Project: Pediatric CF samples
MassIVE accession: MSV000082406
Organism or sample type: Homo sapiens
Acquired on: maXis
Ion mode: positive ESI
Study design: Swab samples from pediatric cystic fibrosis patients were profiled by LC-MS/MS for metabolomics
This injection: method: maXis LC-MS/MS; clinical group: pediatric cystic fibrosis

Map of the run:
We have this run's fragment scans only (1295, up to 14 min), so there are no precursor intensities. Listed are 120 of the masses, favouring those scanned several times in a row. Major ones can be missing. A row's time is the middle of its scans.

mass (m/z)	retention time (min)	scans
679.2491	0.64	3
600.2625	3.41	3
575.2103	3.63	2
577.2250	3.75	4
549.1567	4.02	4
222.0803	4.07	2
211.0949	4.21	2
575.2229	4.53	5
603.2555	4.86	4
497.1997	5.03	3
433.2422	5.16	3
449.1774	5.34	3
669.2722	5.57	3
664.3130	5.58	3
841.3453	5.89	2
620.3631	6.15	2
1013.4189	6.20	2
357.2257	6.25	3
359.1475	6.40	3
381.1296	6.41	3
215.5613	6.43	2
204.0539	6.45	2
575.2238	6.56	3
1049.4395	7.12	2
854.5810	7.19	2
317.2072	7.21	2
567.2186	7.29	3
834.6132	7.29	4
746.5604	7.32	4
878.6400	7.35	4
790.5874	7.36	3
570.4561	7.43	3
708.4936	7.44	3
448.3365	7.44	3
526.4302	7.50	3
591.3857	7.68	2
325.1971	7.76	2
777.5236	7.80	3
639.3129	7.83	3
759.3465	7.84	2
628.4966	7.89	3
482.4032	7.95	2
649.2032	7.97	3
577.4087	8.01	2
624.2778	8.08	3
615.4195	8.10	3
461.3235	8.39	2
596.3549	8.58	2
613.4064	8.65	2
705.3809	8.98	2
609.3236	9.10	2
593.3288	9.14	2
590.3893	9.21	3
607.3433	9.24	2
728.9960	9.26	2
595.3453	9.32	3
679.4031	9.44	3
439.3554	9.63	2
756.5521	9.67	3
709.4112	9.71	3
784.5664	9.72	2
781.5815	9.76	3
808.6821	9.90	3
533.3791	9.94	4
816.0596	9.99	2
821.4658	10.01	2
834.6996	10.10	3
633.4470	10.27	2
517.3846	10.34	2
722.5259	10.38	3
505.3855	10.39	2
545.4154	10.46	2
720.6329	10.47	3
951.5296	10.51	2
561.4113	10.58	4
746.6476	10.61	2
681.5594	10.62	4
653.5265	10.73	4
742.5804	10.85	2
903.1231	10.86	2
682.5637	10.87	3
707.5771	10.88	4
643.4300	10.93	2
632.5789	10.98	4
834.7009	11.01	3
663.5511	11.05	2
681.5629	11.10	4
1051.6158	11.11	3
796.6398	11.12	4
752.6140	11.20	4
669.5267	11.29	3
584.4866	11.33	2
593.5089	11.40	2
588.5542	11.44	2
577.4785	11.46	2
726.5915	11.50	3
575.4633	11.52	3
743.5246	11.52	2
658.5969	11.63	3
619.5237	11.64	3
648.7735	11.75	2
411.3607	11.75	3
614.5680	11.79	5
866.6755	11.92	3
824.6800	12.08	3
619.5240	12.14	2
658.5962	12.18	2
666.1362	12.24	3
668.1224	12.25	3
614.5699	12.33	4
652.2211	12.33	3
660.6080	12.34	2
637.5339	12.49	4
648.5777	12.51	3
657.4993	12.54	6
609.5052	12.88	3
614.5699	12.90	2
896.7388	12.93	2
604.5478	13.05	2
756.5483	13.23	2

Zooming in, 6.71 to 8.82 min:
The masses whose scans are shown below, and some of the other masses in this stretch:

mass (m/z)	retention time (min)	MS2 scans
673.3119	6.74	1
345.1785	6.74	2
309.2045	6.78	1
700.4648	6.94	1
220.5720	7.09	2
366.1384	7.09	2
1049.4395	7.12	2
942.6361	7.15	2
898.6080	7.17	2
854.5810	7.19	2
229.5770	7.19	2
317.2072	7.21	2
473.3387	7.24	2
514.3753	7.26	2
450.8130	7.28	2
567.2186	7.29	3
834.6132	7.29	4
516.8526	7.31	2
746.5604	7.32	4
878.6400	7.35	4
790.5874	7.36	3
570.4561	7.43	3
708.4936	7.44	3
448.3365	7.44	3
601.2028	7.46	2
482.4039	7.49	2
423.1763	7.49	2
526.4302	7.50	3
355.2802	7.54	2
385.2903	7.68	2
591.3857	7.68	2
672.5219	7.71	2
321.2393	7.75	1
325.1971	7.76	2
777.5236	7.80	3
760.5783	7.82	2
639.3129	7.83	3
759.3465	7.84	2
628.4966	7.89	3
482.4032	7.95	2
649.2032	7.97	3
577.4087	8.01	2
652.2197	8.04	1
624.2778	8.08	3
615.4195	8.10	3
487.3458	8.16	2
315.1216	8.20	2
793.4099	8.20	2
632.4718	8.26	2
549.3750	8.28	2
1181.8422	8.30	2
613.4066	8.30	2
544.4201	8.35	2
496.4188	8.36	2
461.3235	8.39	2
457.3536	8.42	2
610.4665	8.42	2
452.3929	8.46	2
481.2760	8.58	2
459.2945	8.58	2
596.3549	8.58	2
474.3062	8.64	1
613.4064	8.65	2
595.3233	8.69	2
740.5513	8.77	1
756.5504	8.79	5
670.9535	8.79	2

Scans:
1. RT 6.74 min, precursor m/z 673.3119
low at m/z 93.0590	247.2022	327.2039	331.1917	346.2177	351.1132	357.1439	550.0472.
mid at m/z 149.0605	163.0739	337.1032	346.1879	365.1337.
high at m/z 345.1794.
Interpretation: Formula: undetermined. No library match.

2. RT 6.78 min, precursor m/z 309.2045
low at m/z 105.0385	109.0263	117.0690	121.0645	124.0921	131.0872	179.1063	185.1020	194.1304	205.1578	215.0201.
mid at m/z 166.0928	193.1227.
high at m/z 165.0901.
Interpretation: The ion is C18H29O4+. Estimated probability 0.95.
Peaks: 117.0690 = C9H9+ (loss of C9H20O4); 121.0645 = C8H9O+ (loss of C10H20O3); 165.0901 = C10H13O2+ (loss of C8H16O2); 179.1063 = C11H15O2+ (loss of C7H14O2); 193.1227 = C12H17O2+ (loss of C6H12O2); 205.1578 = C14H21O+ (loss of C4H8O3)

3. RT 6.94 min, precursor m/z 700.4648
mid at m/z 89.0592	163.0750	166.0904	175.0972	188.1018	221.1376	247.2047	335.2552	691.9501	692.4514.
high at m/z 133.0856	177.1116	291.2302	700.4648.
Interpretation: By mass alone: 133.0856 C6H13O3+, 89.0592 C4H9O2+. Possible markers: 133.0856 (polyethylene glycol unit), 89.0592 (polyethylene glycol unit). Formula: undetermined. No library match.

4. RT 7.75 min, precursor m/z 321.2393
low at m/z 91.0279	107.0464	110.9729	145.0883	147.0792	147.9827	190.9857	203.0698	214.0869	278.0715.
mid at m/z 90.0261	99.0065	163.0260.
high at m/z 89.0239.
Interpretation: Best ion formula, uncertain: C18H34NaO3+. Another ion of the same compound would help confirm this. Estimated probability 0.52.
Peaks: 89.0239 = C3H5O3+; 107.0464 = C5H8NaO+

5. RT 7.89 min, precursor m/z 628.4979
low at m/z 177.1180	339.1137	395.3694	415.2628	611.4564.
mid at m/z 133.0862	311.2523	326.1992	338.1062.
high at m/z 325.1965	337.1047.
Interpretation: Best ion formula, uncertain: C32H70NO10+.

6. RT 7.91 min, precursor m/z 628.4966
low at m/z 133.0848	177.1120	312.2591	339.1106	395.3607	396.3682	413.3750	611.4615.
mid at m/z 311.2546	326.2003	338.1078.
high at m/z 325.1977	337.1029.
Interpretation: Best ion formula, uncertain: C32H70NO10+.

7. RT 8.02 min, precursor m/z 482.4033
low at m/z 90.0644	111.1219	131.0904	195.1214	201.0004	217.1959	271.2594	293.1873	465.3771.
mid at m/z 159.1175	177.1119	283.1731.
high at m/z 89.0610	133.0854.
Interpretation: Likely formula C25H52O7 ([M+NH4]+, ion C25H56NO7+). Estimated probability 0.92. Class: Organooxygen compounds. A better scan would help confirm this.
Possible structures for C25H52O7 [M+NH4]+ (probability): CCCCCCCCCCCCCOCCOCCOCCOCCOCCOCCO, p=0.45; other, p=0.55
Peaks: 195.1214 = C8H19O5+; 283.1731 = C12H27O7+ (loss of C13H29N); 465.3771 = C25H53O7+ (loss of NH3)

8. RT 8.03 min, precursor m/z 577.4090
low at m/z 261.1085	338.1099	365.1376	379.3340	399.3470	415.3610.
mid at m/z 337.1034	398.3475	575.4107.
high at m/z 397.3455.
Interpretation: Best ion formula, uncertain: C34H57O7+. A better scan would help confirm this. Estimated probability 0.70.
Possible structures for C34H56O7 [M+H]+ (probability): CC(C)C(C)CCC(C)C1CCC2C3CC=C4CC(OC5OC(CO)C(O)C(O)C5O)CCC4(C)C3C(=O)CC12C, p=0.11; CC1CCC2(CC3CC4C5CCC6CC(OC7OC(CO)C(O)C(O)C7O)CCC6(C)C5CCC4(C)C3C2C)OC1, p=0.07; other, p=0.82
Peaks: 379.3340 = C28H43+ (loss of C6H14O7); 397.3455 = C28H45O+ (loss of C6H12O6); 399.3470 = C24H47O4+ (loss of C10H10O3)

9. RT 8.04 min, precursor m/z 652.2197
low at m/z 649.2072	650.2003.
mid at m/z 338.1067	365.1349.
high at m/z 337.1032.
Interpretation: Ranked ion formulas (unconfirmed): C23H43NO18P+, score 0.20. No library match.

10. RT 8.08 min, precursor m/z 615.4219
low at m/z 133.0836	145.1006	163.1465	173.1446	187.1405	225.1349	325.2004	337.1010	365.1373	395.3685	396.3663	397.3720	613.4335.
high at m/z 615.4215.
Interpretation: Best ion formula, uncertain: C35H60NaO7+. A better scan would help confirm this.

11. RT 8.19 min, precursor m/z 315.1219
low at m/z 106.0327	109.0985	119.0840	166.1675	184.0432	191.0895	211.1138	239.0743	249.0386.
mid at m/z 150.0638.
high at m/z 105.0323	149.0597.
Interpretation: Tentatively Diethylene glycol dibenzoate, O=C(OCCOCCOC(=O)c1ccccc1)c1ccccc1 (C18H18O5, [M+H]+). Estimated probability 0.68. Class: Benzene and substituted derivatives. A better scan would help confirm this.
Possible structures for C18H18O5 [M+H]+ (probability): Diethylene glycol dibenzoate, O=C(OCCOCCOC(=O)c1ccccc1)c1ccccc1, p=0.68; other, p=0.32
Peaks: 105.0323 = C7H5O+; 149.0597 = C9H9O2+ (loss of C9H10O3)

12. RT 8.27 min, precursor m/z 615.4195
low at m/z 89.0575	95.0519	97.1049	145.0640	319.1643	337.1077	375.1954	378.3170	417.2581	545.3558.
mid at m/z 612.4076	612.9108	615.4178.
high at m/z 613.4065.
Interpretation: Best ion formula, uncertain: C35H60NaO7+. A better scan would help confirm this.

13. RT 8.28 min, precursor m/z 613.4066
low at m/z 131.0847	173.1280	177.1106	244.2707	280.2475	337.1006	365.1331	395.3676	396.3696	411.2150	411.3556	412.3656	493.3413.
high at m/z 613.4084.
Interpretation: Best ion formula, uncertain: C35H58NaO7+. A better scan would help confirm this.

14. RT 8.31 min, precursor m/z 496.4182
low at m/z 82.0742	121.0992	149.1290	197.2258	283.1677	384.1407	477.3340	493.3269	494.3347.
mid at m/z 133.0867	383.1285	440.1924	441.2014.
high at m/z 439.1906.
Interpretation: Best ion formula, uncertain: C26H58NO7+. A better scan would help confirm this. Much of the strong signal is not assigned to this ion.

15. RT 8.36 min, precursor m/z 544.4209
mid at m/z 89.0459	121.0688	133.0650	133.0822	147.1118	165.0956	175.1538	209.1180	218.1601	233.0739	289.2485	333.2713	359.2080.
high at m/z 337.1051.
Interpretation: Best ion formula, uncertain: C30H58NO7+. A better scan would help confirm this. Much of the strong signal is not assigned to this ion.

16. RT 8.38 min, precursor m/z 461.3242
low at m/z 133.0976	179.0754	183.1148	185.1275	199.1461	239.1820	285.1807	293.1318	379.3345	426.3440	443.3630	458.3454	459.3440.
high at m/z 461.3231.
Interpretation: Best ion formula, uncertain: C28H45O5+. A better scan would help confirm this.

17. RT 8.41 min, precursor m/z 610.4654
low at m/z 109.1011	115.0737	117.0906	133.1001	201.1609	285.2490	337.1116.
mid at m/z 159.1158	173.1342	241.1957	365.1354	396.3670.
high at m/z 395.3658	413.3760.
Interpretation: Best ion formula, uncertain: C35H64NO7+. Much of the strong signal is not assigned to this ion.

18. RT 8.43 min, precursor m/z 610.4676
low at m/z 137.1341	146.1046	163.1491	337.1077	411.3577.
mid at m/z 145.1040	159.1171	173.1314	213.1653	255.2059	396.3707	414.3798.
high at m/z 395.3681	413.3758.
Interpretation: Likely formula C35H60O7 ([M+NH4]+, ion C35H64NO7+).

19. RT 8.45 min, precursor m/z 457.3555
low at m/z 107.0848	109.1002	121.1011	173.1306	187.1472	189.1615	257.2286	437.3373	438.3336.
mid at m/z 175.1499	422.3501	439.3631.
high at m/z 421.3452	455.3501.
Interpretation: By mass alone: 121.1011 C9H13+, 109.1002 C8H13+, 107.0848 C8H11+. Formula: undetermined. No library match.

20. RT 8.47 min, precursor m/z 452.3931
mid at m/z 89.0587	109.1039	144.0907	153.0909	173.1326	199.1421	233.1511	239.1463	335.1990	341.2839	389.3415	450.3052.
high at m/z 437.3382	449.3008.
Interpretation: Best ion formula, uncertain: C24H54NO6+. This spectrum alone may not be enough to confirm it. Much of the strong signal is not assigned to this ion.

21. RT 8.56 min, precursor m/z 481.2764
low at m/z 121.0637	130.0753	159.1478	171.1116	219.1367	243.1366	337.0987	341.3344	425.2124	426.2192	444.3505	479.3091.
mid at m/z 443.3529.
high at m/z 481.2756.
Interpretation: The ion is C24H42NaO8+. Another ion of the same compound would help confirm this.

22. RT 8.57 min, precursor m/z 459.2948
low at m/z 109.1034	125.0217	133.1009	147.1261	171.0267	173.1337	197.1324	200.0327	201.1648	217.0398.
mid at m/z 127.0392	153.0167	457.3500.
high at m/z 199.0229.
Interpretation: Best ion formula, uncertain: C24H43O8+. Estimated probability 0.81.
Possible structures for C24H42O8 [M+H]+ (probability): tetratert-butyl butane-1,2,3,4-tetracarboxylate, CC(C)(C)OC(=O)CC(C(=O)OC(C)(C)C)C(CC(=O)OC(C)(C)C)C(=O)OC(C)(C)C, p=0.05; tetrabutyl butane-1,2,2,4-tetracarboxylate, CCCCOC(=O)CCC(CC(=O)OCCCC)(C(=O)OCCCC)C(=O)OCCCC, p=0.05; other, p=0.90
Peaks: 127.0392 = C6H7O3+; 133.1009 = C10H13+; 197.1324 = C15H17+; 199.0229 = C8H7O6+

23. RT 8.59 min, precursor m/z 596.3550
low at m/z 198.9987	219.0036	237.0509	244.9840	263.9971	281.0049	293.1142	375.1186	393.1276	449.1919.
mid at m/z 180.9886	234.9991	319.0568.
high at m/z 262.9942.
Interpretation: Best ion formula, uncertain: C28H55NO10P+. Estimated probability 0.64.
Peaks: 180.9886 = C4H6O6P+; 198.9987 = C4H8O7P+; 219.0036 = C7H8O6P+; 234.9991 = C7H8O7P+; 237.0509 = C8H14O6P+; 244.9840 = C8H6O7P+; 262.9942 = C8H8O8P+; 281.0049 = C8H10O9P+; 293.1142 = C12H22O6P+; 319.0568 = C12H16O8P+

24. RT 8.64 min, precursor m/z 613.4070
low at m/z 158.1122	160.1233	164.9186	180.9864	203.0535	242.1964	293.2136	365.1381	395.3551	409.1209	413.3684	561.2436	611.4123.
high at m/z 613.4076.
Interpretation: Best ion formula, uncertain: C35H58NaO7+. Another ion of the same compound would help confirm this.

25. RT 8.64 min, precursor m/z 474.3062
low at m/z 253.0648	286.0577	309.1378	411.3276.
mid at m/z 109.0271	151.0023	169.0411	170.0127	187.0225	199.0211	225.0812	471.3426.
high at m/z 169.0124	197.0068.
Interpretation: Best ion formula, uncertain: C24H44NO8+. A better scan would help confirm this. Estimated probability 0.87.
Peaks: 109.0271 = C6H5O2+; 169.0124 = C7H5O5+; 187.0225 = C7H7O6+; 197.0068 = C8H5O6+

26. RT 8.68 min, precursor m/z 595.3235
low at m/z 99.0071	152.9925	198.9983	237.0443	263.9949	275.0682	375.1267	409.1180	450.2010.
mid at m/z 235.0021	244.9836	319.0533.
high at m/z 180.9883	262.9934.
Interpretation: By mass alone: 99.0071 C4H3O3+. Ranked ion formulas (unconfirmed): C27H51N2O10S+, score 0.13. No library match.

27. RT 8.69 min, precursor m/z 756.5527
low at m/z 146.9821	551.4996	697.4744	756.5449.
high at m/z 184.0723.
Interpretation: Likely formula C42H78NO8P ([M+H]+, ion C42H79NO8P+). Estimated probability 0.91. Class: Glycerophospholipids.
Peaks: 184.0723 = C5H15NO4P+; 551.4996 = C35H67O4+; 756.5449 = C42H79NO8P+ precursor

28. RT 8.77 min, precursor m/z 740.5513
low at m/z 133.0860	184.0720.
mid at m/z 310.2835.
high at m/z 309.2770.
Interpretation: Likely formula C38H74O12 ([M+NH4]+, ion C38H78NO12+). Estimated probability 0.94. Class: Fatty Acyls.
Possible structures for C38H74O12 [M+NH4]+ (probability): CCCCCCCCC=CCCCCCCCC(=O)OCCOCCOCCOCCOCCOCCOCCOCCOCCOCCO (in silico), p=0.22; other, p=0.78
Peaks: 133.0860 = C6H13O3+; 309.2770 = C20H37O2+

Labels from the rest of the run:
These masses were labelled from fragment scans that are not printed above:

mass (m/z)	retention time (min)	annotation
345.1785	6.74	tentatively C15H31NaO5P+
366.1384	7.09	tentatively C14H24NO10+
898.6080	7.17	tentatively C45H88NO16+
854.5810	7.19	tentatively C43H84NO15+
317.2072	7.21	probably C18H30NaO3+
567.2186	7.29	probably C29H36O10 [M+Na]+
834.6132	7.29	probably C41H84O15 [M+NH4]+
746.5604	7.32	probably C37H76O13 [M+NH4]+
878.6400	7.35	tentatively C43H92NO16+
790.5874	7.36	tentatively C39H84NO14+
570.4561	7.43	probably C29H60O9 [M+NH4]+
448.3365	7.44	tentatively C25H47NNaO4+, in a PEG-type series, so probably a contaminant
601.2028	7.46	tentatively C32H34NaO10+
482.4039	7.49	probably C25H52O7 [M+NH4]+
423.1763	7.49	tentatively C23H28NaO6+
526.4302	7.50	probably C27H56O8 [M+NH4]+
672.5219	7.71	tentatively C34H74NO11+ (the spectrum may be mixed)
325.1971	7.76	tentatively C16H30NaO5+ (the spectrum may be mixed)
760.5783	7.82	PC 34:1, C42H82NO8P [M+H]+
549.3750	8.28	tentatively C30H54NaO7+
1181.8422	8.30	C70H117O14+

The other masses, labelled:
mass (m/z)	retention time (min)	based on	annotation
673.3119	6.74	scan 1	no label
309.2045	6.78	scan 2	C18H29O4+
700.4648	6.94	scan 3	no label
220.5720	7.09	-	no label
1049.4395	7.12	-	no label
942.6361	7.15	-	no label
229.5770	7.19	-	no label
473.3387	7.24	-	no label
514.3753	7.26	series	likely a PEG-type polymer or detergent, in a series 44.026 Da apart in neutral mass
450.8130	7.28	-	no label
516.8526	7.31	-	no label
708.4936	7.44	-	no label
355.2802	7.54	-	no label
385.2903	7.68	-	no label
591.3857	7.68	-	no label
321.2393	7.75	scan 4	tentatively C18H34NaO3+
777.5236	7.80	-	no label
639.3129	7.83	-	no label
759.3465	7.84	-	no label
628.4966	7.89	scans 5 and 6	tentatively C32H70NO10+
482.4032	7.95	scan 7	probably C25H52O7 [M+NH4]+
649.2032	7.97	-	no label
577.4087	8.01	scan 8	tentatively C34H57O7+
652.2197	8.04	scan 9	no label
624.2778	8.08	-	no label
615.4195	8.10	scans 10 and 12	tentatively C35H60NaO7+
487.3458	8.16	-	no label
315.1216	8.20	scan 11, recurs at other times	tentatively Diethylene glycol dibenzoate, C18H18O5 [M+H]+, usually a lab contaminant (perhaps background, or a peak's tail)
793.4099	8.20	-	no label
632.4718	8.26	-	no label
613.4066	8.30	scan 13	tentatively C35H58NaO7+
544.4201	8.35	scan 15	tentatively C30H58NO7+ (the spectrum may be mixed)
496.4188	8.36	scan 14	tentatively C26H58NO7+ (the spectrum may be mixed)
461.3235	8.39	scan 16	tentatively C28H45O5+
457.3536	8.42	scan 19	no label
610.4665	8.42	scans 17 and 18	probably C35H60O7 [M+NH4]+
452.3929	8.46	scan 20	tentatively C24H54NO6+ (the spectrum may be mixed)
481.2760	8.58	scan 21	probably C24H42NaO8+
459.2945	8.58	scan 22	tentatively C24H43O8+
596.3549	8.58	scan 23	tentatively C28H55NO10P+
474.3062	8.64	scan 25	tentatively C24H44NO8+
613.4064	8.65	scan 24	tentatively C35H58NaO7+
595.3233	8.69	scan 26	no label
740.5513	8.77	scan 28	probably C38H74O12 [M+NH4]+
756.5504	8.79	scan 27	probably C42H78NO8P [M+H]+
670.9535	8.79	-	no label